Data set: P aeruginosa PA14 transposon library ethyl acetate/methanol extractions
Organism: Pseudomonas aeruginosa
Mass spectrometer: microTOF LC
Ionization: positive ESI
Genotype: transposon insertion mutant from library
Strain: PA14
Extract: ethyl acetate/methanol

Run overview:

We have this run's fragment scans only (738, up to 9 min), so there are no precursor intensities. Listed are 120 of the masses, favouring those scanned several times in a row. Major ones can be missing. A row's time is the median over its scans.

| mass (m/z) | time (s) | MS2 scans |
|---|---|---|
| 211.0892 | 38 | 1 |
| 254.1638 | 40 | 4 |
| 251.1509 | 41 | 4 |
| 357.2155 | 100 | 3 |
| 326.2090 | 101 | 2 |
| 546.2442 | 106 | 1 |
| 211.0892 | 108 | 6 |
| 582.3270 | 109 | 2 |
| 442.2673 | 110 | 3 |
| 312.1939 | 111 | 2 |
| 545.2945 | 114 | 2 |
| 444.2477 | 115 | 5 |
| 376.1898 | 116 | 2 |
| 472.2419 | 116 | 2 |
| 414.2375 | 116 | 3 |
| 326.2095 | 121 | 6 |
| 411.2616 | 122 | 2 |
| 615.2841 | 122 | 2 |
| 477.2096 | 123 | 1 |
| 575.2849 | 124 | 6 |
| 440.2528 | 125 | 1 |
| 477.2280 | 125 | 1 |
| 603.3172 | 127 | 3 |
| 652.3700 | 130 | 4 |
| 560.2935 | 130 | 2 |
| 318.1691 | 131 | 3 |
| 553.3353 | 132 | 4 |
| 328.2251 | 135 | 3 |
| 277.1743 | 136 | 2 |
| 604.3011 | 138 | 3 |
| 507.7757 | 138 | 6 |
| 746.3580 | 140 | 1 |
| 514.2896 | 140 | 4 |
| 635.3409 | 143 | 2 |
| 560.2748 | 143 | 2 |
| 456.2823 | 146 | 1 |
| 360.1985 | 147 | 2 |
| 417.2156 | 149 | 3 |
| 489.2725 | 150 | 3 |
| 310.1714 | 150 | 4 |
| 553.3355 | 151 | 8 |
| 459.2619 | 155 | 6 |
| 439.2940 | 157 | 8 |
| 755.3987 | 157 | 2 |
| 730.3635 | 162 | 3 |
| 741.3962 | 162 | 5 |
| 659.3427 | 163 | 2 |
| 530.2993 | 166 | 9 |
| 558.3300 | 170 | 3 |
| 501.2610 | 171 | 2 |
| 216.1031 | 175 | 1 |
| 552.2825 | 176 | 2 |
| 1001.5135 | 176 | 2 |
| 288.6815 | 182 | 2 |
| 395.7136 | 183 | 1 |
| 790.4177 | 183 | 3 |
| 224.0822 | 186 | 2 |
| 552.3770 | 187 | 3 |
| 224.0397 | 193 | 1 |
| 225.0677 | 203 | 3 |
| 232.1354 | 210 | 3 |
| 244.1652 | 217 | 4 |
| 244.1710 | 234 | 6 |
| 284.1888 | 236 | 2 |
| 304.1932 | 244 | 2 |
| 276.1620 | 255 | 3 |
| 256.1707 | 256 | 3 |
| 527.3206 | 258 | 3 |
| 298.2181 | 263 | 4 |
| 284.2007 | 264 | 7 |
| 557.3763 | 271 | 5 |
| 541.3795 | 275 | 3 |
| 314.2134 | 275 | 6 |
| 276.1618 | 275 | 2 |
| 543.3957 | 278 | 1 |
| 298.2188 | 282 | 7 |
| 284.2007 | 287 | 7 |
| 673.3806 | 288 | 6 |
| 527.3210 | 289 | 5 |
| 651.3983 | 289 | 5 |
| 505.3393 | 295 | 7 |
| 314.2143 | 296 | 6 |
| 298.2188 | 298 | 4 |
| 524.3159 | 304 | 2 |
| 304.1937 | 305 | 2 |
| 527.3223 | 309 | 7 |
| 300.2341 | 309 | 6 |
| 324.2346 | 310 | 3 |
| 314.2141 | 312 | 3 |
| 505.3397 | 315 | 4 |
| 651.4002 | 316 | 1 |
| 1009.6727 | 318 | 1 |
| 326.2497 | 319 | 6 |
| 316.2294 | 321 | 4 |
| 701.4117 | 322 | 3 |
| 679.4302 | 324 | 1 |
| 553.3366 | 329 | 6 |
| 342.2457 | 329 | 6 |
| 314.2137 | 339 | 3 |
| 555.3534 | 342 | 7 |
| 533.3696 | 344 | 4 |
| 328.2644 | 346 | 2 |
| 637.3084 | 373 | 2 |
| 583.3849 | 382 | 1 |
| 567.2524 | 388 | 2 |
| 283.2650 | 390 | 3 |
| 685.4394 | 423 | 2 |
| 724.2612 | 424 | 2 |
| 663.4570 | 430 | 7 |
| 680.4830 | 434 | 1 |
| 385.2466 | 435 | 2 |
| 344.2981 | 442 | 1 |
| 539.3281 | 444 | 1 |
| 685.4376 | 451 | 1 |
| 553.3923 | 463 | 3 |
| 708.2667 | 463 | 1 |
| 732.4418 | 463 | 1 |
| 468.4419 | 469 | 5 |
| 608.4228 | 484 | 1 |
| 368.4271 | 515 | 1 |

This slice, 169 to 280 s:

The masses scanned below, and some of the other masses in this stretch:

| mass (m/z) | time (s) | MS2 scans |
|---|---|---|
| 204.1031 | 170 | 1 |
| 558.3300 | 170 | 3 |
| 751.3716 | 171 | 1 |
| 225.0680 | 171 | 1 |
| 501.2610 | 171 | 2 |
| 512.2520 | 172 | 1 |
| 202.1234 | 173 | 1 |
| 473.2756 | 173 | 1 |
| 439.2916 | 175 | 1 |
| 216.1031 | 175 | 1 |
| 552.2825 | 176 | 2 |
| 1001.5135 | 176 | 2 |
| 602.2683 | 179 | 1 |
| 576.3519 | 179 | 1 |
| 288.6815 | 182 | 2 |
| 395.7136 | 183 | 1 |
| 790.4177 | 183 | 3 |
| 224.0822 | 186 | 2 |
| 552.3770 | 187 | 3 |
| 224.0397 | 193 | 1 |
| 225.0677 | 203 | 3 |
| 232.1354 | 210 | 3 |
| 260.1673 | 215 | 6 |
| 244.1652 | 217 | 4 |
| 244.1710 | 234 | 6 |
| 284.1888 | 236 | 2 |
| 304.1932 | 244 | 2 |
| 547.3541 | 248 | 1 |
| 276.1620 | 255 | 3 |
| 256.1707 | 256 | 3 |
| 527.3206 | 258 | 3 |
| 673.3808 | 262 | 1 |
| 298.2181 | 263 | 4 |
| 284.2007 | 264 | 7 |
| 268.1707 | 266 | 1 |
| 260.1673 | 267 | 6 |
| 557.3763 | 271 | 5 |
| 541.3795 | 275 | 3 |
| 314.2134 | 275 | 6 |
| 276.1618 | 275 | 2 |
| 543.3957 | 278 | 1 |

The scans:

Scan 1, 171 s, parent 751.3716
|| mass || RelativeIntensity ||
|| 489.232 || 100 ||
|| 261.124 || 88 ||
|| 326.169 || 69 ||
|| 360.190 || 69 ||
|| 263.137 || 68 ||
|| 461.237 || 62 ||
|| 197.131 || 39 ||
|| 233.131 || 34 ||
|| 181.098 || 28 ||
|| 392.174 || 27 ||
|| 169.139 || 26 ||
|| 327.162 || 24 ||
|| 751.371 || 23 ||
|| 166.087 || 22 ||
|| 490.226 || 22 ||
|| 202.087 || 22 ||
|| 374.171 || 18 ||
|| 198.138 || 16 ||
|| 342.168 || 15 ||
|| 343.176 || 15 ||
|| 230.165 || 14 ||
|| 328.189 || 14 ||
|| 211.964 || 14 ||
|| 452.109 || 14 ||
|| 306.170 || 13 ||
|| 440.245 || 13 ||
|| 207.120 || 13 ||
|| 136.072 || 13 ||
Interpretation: Best ion formula, uncertain: C38H51N6O10+. This scan alone may not settle the call. Confidence 0.66.
Annotated peaks: 136.072 C3H10N3O3+; 166.087 C9H12NO2+; 181.098 C9H13N2O2+; 202.087 C12H12NO2+; 230.165 C14H20N3+; 261.124 C14H17N2O3+; 751.371 C38H51N6O10+ (precursor)
Structure candidates for C38H50N6O10 [M+H]+, most likely first: CC(C)C(NC(=O)C1CCCN1C(=O)C(N)Cc1ccc(O)cc1)C(=O)NC(CCC(=O)O)C(=O)N1CCCC1C(=O)NC(Cc1ccccc1)C(=O)O 49%; something else 51%

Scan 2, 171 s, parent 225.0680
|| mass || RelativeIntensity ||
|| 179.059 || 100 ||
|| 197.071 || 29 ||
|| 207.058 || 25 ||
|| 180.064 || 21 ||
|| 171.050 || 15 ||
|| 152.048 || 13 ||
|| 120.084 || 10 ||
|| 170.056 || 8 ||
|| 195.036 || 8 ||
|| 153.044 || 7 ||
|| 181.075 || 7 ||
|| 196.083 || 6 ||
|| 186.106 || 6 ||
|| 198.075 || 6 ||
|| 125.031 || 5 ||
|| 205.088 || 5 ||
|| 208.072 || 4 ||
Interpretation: Likely phenazine-1-carboxylic acid, O=C(O)c1cccc2nc3ccccc3nc12 (C13H8N2O2, [M+H]+). This scan alone may not settle the call. Confidence 0.75.
Annotated peaks: 152.048 C11H6N+ (C2H3NO2 lost); 179.059 C12H7N2+ (CH2O2 lost); 181.075 C12H9N2+ (CO2 lost); 197.071 C12H9N2O+ (CO lost)
Structure candidates for C13H8N2O2 [M+H]+, most likely first: phenazine-1-carboxylic acid, O=C(O)c1cccc2nc3ccccc3nc12 75%; something else 25%

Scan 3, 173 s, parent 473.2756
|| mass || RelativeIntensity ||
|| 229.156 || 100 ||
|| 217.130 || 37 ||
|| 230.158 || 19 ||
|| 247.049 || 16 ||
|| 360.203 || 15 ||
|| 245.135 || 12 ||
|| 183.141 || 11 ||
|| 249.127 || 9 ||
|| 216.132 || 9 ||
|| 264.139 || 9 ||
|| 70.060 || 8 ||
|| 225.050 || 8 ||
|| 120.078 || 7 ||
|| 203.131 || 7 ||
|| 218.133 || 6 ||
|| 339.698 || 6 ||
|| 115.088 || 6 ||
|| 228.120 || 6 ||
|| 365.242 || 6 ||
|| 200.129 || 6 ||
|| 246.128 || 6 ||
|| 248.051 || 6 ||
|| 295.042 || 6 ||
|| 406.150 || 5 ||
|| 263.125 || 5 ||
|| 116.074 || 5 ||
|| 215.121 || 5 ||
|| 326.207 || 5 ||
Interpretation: Likely formula C25H36N4O5 ([M+H]+, ion C25H37N4O5+). This scan alone may not settle the call. Confidence 0.86.
Annotated peaks: 115.088 C5H11N2O+; 120.078 C3H10N3O2+; 200.129 C10H18NO3+; 216.132 C9H18N3O3+; 217.130 C8H17N4O3+; 225.050 C9H9N2O5+; 245.135 C19H17+; 246.128 C18H16N+; 249.127 C18H17O+; 264.139 C18H18NO+; 326.207 C16H28N3O4+ (C9H9NO lost); 365.242 C20H33N2O4+ (C5H4N2O lost)
Structure candidates for C25H36N4O5 [M+H]+, most likely first: CCC(C)C(NC(=O)C1CCCN1C(=O)C(Cc1ccccc1)NC(=O)C1CCCN1)C(=O)O (in silico) 15%; CC(C)CC(NC(=O)C1CCCN1C(=O)C(Cc1ccccc1)NC(=O)C1CCCN1)C(=O)O (in silico) 3%; something else 82%

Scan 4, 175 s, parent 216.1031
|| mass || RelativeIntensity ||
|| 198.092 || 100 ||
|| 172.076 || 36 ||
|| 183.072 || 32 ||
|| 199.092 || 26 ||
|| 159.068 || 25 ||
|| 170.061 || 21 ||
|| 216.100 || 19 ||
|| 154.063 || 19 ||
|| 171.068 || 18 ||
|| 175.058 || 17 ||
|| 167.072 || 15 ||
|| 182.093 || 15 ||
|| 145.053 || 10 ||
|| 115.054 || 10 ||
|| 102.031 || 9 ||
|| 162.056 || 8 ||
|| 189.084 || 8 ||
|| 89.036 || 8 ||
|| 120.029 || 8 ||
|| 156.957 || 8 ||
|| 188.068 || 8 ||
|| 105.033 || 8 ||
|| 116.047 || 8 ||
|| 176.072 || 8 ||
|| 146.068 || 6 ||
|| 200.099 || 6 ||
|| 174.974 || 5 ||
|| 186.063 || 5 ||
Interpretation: Likely formula C13H13NO2 ([M+H]+, ion C13H14NO2+). Confidence 0.80.
Annotated peaks: 105.033 C7H5O+ (C6H9NO lost); 115.054 C9H7+ (C4H7NO2 lost); 154.063 C11H8N+ (C2H6O2 lost); 162.056 C9H8NO2+ (C4H6 lost); 170.061 C11H8NO+ (C2H6O lost); 172.076 C11H10NO+ (C2H4O lost); 176.072 C10H10NO2+ (C3H4 lost); 198.092 C13H12NO+ (H2O lost); 216.100 C13H14NO2+ (precursor)

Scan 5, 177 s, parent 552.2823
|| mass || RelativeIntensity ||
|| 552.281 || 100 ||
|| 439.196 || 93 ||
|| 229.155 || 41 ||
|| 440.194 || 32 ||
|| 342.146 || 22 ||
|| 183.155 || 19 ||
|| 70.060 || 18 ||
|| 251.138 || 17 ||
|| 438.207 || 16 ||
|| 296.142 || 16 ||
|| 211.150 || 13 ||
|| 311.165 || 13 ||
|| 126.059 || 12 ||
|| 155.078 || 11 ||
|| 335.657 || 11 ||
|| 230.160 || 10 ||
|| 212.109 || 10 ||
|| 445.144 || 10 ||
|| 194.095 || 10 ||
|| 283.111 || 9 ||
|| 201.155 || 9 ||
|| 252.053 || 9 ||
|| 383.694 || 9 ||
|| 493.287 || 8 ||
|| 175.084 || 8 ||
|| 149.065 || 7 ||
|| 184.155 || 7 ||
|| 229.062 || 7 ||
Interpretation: [M+Na]+ of C27H39N5O6; a weak lead is CCC(C)C(NC(=O)C1CCCN1C(=O)CNC(=O)C1CCCN1C(=O)C(N)Cc1ccccc1)C(=O)O or something close to it. Confidence 0.51. Class: Polypeptides. Another ion of the same compound would help confirm this.
Annotated peaks: 211.150 C16H19+; 552.281 C27H39N5NaO6+ (precursor)

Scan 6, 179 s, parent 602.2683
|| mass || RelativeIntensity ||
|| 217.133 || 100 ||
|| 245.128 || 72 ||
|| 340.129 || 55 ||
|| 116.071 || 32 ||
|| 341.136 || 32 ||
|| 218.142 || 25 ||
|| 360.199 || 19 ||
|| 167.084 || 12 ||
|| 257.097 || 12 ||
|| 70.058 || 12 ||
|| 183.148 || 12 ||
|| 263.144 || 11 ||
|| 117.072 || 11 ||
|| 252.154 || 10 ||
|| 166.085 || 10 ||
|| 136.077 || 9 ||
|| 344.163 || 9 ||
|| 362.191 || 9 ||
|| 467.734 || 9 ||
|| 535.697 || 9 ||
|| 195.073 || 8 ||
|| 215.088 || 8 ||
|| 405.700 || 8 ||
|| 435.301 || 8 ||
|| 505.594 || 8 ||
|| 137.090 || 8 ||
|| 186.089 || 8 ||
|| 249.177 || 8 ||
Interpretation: Likely formula C29H39N5O7S ([M+H]+, ion C29H40N5O7S+). This scan alone may not settle the call. Confidence 0.89.
Annotated peaks: 116.071 C5H10NO2+; 136.077 C8H10NO+; 166.085 C9H12NO2+; 195.073 C4H11N4O5+; 217.133 C13H17N2O+; 245.128 C14H17N2O2+; 249.177 C10H25N4OS+
Structure candidates for C29H39N5O7S [M+H]+, most likely first: CSCCC(NC(=O)C1CCC(=O)N1)C(=O)N1CCCC1C(=O)NC(Cc1ccccc1)C(=O)N1CCCC1C(=O)O (in silico) 18%; something else 82%

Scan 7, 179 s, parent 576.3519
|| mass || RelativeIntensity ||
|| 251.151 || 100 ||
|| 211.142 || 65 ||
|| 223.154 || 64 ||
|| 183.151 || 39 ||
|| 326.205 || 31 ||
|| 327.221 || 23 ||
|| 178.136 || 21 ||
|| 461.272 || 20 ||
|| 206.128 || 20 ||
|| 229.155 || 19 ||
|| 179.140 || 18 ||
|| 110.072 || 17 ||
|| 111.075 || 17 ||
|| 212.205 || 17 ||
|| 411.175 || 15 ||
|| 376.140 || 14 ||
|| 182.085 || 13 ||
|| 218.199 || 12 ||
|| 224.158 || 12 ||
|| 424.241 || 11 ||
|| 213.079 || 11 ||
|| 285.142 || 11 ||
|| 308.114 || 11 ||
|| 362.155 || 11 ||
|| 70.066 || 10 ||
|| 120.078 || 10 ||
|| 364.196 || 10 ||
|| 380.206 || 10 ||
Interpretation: Best ion formula, uncertain: C28H46N7O6+. Confidence 0.58.
Annotated peaks: 70.066 C4H8N+; 110.072 C5H8N3+; 120.078 C3H10N3O2+; 179.140 C7H19N2O3+; 183.151 C10H19N2O+; 206.128 C11H16N3O+; 229.155 C11H21N2O3+; 362.155 C15H20N7O4+; 376.140 C15H18N7O5+; 424.241 C21H34N3O6+ (C7H12N4 lost); 461.272 C24H37N4O5+ (C4H9N3O lost)
Structure candidates for C28H45N7O6 [M+H]+, most likely first: CC(C)CC(NC(=O)C1CCCN1C(=O)C(CC(C)C)NC(=O)C(N)Cc1cnc[nH]1)C(=O)N1CCCC1C(=O)O 15%; CC(C)CC(N)C(=O)NC(Cc1cnc[nH]1)C(=O)N1CCCC1C(=O)NC(CC(C)C)C(=O)N1CCCC1C(=O)O (in silico) 8%; something else 77%

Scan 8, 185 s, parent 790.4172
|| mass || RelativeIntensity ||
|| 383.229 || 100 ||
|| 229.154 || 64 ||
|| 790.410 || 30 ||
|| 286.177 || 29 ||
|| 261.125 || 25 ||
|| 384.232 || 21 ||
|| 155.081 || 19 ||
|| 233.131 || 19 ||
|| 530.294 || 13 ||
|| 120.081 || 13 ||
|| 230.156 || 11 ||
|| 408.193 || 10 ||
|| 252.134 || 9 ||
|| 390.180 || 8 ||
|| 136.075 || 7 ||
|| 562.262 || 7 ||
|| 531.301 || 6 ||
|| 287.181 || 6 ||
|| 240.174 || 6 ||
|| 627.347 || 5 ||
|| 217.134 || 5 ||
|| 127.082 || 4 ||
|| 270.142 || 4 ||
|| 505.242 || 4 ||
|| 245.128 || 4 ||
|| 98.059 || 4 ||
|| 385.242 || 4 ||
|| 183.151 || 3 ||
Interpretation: Best ion formula, uncertain: C41H56N7O9+. This scan alone may not settle the call. Confidence 0.68.
Annotated peaks: 120.081 C8H10N+; 136.075 C8H10NO+; 155.081 C7H11N2O2+; 217.134 C13H17N2O+; 229.154 C11H21N2O3+; 240.174 C17H22N+; 245.128 C14H17N2O2+; 252.134 C12H18N3O3+; 790.410 C41H56N7O9+ (precursor)
Structure candidates for C41H55N7O9 [M+H]+, most likely first: CCC(C)C(NC(=O)C1CCCN1C(=O)CNC(=O)C1CCCN1C(=O)C(Cc1ccccc1)NC(=O)C1CCCN1C(=O)C(N)Cc1ccc(O)cc1)C(=O)O 42%; something else 58%

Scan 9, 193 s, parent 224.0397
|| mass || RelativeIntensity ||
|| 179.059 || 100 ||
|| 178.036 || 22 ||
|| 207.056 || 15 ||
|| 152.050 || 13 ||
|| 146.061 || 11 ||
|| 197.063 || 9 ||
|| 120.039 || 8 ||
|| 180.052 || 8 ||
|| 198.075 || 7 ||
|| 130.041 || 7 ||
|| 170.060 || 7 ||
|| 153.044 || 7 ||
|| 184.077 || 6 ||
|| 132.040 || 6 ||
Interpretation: Likely Dihydroaeruginoic acid, O=C(O)C1CSC(c2ccccc2O)=N1 (C10H9NO3S, [M+H]+). Confidence 0.76.
Annotated peaks: 146.061 C9H8NO+ (CH2O2S lost)
Structure candidates for C10H9NO3S [M+H]+, most likely first: Dihydroaeruginoic acid, O=C(O)C1CSC(c2ccccc2O)=N1 76%; something else 24%

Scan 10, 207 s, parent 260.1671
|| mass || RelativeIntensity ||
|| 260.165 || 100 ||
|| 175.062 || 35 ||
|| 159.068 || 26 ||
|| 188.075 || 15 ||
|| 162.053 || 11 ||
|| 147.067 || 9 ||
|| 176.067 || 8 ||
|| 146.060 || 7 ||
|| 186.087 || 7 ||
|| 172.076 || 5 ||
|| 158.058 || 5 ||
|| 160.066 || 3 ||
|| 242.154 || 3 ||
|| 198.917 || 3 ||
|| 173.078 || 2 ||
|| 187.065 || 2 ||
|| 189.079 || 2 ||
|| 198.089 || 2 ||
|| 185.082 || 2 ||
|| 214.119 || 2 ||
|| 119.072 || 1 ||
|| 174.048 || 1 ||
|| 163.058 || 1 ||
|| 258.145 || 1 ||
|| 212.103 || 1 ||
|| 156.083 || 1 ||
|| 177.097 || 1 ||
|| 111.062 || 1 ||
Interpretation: Likely calcium adduct ion: CaC15H26N+. Confidence 0.70.

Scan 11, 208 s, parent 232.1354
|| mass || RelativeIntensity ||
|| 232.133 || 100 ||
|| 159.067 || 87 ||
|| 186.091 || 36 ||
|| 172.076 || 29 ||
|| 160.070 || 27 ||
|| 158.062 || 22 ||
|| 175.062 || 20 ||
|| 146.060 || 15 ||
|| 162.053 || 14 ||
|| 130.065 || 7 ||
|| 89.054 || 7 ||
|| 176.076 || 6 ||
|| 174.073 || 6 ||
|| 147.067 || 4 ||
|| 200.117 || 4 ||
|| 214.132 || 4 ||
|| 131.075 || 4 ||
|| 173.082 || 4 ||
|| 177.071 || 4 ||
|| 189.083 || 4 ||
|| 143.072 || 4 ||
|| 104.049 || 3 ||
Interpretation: [M+H]+ of C14H17NO2; best candidate, uncertain: 1-hydroxy-2-pentylquinolin-4-one, CCCCCc1cc(=O)c2ccccc2n1O. Confidence 0.56.
Annotated peaks: 130.065 C9H8N+ (C5H10O2 lost); 146.060 C9H8NO+ (C5H10O lost); 158.062 C10H8NO+ (C4H10O lost); 162.053 C9H8NO2+ (C5H10 lost); 172.076 C11H10NO+ (C3H8O lost); 186.091 C12H12NO+ (C2H6O lost); 232.133 C14H18NO2+ (precursor)
Structure candidates for C14H17NO2 [M+H]+, most likely first: 1-hydroxy-2-pentylquinolin-4-one, CCCCCc1cc(=O)c2ccccc2n1O 56%; something else 44%

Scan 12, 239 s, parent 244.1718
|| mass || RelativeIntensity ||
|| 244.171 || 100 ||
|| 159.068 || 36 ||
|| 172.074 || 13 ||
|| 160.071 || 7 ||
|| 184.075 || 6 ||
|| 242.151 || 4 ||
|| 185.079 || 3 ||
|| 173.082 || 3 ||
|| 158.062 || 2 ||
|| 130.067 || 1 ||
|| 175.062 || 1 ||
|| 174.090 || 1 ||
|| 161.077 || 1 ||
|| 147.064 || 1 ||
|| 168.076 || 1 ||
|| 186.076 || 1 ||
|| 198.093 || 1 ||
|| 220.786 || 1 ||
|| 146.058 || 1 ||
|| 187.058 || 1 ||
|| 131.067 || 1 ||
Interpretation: Likely HHQ, CCCCCCCc1cc(=O)c2ccccc2[nH]1 (C16H21NO, [M+H]+). This scan alone may not settle the call. Confidence 0.88.
Annotated peaks: 172.074 C11H10NO+ (C5H12 lost); 244.171 C16H22NO+ (precursor)
Structure candidates for C16H21NO [M+H]+, most likely first: HHQ, CCCCCCCc1cc(=O)c2ccccc2[nH]1 88%; something else 12%

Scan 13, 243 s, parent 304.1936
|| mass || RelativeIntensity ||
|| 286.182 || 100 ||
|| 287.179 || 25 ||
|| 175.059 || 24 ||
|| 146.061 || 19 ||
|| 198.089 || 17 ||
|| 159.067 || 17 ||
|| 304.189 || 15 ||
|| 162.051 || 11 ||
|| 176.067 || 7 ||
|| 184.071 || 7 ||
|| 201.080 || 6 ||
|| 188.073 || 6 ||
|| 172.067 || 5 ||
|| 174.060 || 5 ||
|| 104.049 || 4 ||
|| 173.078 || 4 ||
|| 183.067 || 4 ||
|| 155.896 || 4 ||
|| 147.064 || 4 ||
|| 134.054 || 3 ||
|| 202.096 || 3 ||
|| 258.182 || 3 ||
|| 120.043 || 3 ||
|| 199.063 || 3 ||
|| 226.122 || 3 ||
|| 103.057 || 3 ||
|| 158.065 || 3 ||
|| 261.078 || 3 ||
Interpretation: Best ion formula, uncertain: C18H26NO3+. Confidence 0.61.
Annotated peaks: 104.049 C7H6N+; 146.061 C9H8NO+ (C9H18O2 lost); 188.073 C11H10NO2+ (C7H16O lost); 286.182 C18H24NO2+ (H2O lost); 304.189 C18H26NO3+ (precursor)

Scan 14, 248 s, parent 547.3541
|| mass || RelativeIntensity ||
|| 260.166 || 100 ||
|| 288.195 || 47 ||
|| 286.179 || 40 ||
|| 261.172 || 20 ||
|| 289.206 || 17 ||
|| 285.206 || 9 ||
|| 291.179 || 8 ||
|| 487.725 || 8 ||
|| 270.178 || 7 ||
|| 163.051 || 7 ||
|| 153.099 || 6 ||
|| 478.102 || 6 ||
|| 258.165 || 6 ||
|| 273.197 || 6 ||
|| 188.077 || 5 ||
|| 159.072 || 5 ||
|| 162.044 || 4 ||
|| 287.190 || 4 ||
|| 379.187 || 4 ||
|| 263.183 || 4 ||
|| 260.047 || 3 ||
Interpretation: Likely formula C17H23NO2 ([2M+H]+, ion C34H47N2O4+). Another ion of the same compound would help confirm this. Confidence 0.74.
Annotated peaks: 163.051 C8H7N2O2+; 260.166 C16H22NO2+; 273.197 C17H25N2O+; 285.206 C16H29O4+; 286.179 C18H24NO2+; 288.195 C18H26NO2+; 379.187 C24H27O4+ (C10H20N2 lost)

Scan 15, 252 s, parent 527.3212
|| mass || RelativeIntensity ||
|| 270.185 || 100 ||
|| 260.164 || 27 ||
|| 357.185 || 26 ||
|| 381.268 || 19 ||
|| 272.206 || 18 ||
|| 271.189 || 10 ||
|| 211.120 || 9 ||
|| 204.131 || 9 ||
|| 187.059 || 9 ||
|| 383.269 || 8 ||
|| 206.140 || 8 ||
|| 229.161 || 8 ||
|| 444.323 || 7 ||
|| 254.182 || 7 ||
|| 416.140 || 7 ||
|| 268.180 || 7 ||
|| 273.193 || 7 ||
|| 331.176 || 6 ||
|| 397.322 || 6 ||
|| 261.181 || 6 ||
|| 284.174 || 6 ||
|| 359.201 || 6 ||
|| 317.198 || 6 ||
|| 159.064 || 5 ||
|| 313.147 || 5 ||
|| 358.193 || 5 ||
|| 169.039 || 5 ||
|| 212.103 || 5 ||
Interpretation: [M+Na]+ of C26H48O9; a weak lead is Rha-C10-C10, CCCCCCCC(CC(=O)O)OC(=O)CC(CCCCCCC)OC1OC(C)C(O)C(O)C1O or something close to it. This scan alone may not settle the call. Confidence 0.54.
Annotated peaks: 229.161 C16H21O+; 261.181 C15H26NaO2+; 313.147 C12H25O9+; 317.198 C16H29O6+; 357.185 C16H30NaO7+ (C10H18O2 lost); 359.201 C16H32NaO7+ (C10H16O2 lost)

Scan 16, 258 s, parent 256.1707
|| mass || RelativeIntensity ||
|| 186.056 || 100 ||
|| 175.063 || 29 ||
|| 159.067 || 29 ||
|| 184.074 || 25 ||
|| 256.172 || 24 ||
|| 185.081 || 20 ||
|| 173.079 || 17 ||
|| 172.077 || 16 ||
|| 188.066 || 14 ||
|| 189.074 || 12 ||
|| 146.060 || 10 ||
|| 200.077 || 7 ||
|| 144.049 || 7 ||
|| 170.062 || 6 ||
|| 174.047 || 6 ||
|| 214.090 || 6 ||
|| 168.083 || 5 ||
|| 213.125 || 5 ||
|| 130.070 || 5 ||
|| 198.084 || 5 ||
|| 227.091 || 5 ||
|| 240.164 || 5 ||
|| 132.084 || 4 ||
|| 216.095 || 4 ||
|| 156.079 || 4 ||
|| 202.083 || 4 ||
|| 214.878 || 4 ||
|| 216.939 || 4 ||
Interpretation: Composition C17H22NO+; not identified further. This scan alone may not settle the call. Some main peaks are unassigned, so the spectrum may be mixed.

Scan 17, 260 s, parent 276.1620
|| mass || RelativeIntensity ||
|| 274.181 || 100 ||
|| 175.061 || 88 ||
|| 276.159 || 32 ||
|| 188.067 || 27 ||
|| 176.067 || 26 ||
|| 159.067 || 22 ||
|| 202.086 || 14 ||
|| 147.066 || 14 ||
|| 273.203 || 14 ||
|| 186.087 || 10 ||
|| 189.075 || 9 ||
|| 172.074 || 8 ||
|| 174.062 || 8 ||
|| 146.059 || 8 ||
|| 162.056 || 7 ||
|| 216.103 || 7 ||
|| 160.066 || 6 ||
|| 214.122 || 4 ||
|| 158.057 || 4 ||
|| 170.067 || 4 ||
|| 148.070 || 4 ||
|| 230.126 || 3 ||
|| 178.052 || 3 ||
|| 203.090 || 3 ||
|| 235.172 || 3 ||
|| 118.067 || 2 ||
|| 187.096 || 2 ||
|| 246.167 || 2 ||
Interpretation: Best ion formula, uncertain: C16H22NO3+. This scan alone may not settle the call.

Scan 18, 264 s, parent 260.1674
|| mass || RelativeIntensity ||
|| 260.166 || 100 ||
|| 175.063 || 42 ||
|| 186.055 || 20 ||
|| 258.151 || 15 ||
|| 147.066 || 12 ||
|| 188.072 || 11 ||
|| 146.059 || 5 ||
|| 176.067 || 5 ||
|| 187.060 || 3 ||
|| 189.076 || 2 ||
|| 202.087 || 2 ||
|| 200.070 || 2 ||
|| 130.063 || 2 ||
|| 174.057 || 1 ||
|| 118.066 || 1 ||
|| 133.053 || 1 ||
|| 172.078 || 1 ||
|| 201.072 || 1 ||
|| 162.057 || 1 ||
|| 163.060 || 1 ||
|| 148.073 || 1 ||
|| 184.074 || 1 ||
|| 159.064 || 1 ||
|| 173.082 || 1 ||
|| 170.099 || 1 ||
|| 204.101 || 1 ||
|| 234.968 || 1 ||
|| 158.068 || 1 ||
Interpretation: Likely formula C16H21NO2 ([M+H]+, ion C16H22NO2+). Confidence 0.77.
Annotated peaks: 146.059 C9H8NO+ (C7H14O lost); 188.072 C11H10NO2+ (C5H12 lost); 202.087 C12H12NO2+ (C4H10 lost); 260.166 C16H22NO2+ (precursor)
Structure candidates for C16H21NO2 [M+H]+, most likely first: 2-heptyl-3-hydroxy-4(1H)-Quinolone, CCCCCCCc1nc2ccccc2c(O)c1O 38%; something else 62%

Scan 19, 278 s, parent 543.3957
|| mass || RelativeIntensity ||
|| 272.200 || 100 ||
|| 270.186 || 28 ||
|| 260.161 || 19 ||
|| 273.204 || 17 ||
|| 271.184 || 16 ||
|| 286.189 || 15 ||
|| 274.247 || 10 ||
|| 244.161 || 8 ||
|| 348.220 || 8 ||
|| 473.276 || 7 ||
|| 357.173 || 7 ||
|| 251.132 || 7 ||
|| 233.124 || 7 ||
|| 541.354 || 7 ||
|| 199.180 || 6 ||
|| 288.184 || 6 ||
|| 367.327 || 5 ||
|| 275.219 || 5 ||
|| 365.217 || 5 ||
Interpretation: Best ion formula, uncertain: C36H51N2O2+. Confidence 0.77.
Annotated peaks: 199.180 C11H23N2O+; 260.161 C16H22NO2+; 270.186 C18H24NO+; 272.200 C18H26NO+

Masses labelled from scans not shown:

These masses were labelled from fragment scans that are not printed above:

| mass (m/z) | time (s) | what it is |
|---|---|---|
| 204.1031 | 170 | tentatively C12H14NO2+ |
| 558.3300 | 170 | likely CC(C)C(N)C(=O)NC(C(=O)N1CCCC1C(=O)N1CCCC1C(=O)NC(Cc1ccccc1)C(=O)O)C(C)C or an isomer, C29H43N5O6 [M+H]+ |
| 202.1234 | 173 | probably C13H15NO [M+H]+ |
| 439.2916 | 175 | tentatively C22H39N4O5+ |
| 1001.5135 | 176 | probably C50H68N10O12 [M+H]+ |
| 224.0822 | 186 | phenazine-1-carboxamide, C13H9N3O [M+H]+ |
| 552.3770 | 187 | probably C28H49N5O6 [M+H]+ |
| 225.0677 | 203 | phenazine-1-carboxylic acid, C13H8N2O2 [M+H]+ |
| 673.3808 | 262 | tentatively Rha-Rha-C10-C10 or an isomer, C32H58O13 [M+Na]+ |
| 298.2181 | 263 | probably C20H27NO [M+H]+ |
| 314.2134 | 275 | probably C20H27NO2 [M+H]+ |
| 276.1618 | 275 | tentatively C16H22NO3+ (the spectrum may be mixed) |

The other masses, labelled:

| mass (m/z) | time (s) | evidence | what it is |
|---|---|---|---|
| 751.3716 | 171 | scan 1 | tentatively C38H51N6O10+ |
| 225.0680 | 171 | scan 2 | likely phenazine-1-carboxylic acid, C13H8N2O2 [M+H]+ |
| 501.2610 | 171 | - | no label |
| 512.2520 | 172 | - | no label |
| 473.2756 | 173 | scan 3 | probably C25H36N4O5 [M+H]+ |
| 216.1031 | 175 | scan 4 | probably C13H13NO2 [M+H]+ |
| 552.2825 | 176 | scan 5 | tentatively CCC(C)C(NC(=O)C1CCCN1C(=O)CNC(=O)C1CCCN1C(=O)C(N)Cc1ccccc1)C(=O)O or an isomer, C27H39N5O6 [M+Na]+ |
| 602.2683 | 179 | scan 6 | probably C29H39N5O7S [M+H]+ |
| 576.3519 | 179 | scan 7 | tentatively C28H46N7O6+ |
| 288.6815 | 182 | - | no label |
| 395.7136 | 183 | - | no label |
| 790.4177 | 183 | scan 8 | tentatively C41H56N7O9+ |
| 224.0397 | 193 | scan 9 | likely Dihydroaeruginoic acid, C10H9NO3S [M+H]+ |
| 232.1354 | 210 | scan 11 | tentatively 1-hydroxy-2-pentylquinolin-4-one, C14H17NO2 [M+H]+ |
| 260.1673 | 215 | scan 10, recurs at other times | probably a calcium adduct ion (perhaps background, or a peak's tail) |
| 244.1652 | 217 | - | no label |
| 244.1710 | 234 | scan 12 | likely HHQ, C16H21NO [M+H]+ |
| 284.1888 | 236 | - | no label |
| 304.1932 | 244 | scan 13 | tentatively C18H26NO3+ |
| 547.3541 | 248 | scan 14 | probably C17H23NO2 [2M+H]+ |
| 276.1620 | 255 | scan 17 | tentatively C16H22NO3+ |
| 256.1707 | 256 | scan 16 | probably C17H22NO+ (the spectrum may be mixed) |
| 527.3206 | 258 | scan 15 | tentatively Rha-C10-C10 or an isomer, C26H48O9 [M+Na]+ |
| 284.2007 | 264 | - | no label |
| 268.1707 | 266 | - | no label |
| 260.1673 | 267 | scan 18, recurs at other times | probably C16H21NO2 [M+H]+ (perhaps background, or a peak's tail) |
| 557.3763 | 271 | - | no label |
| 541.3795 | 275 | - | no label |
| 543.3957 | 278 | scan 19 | tentatively C36H51N2O2+ |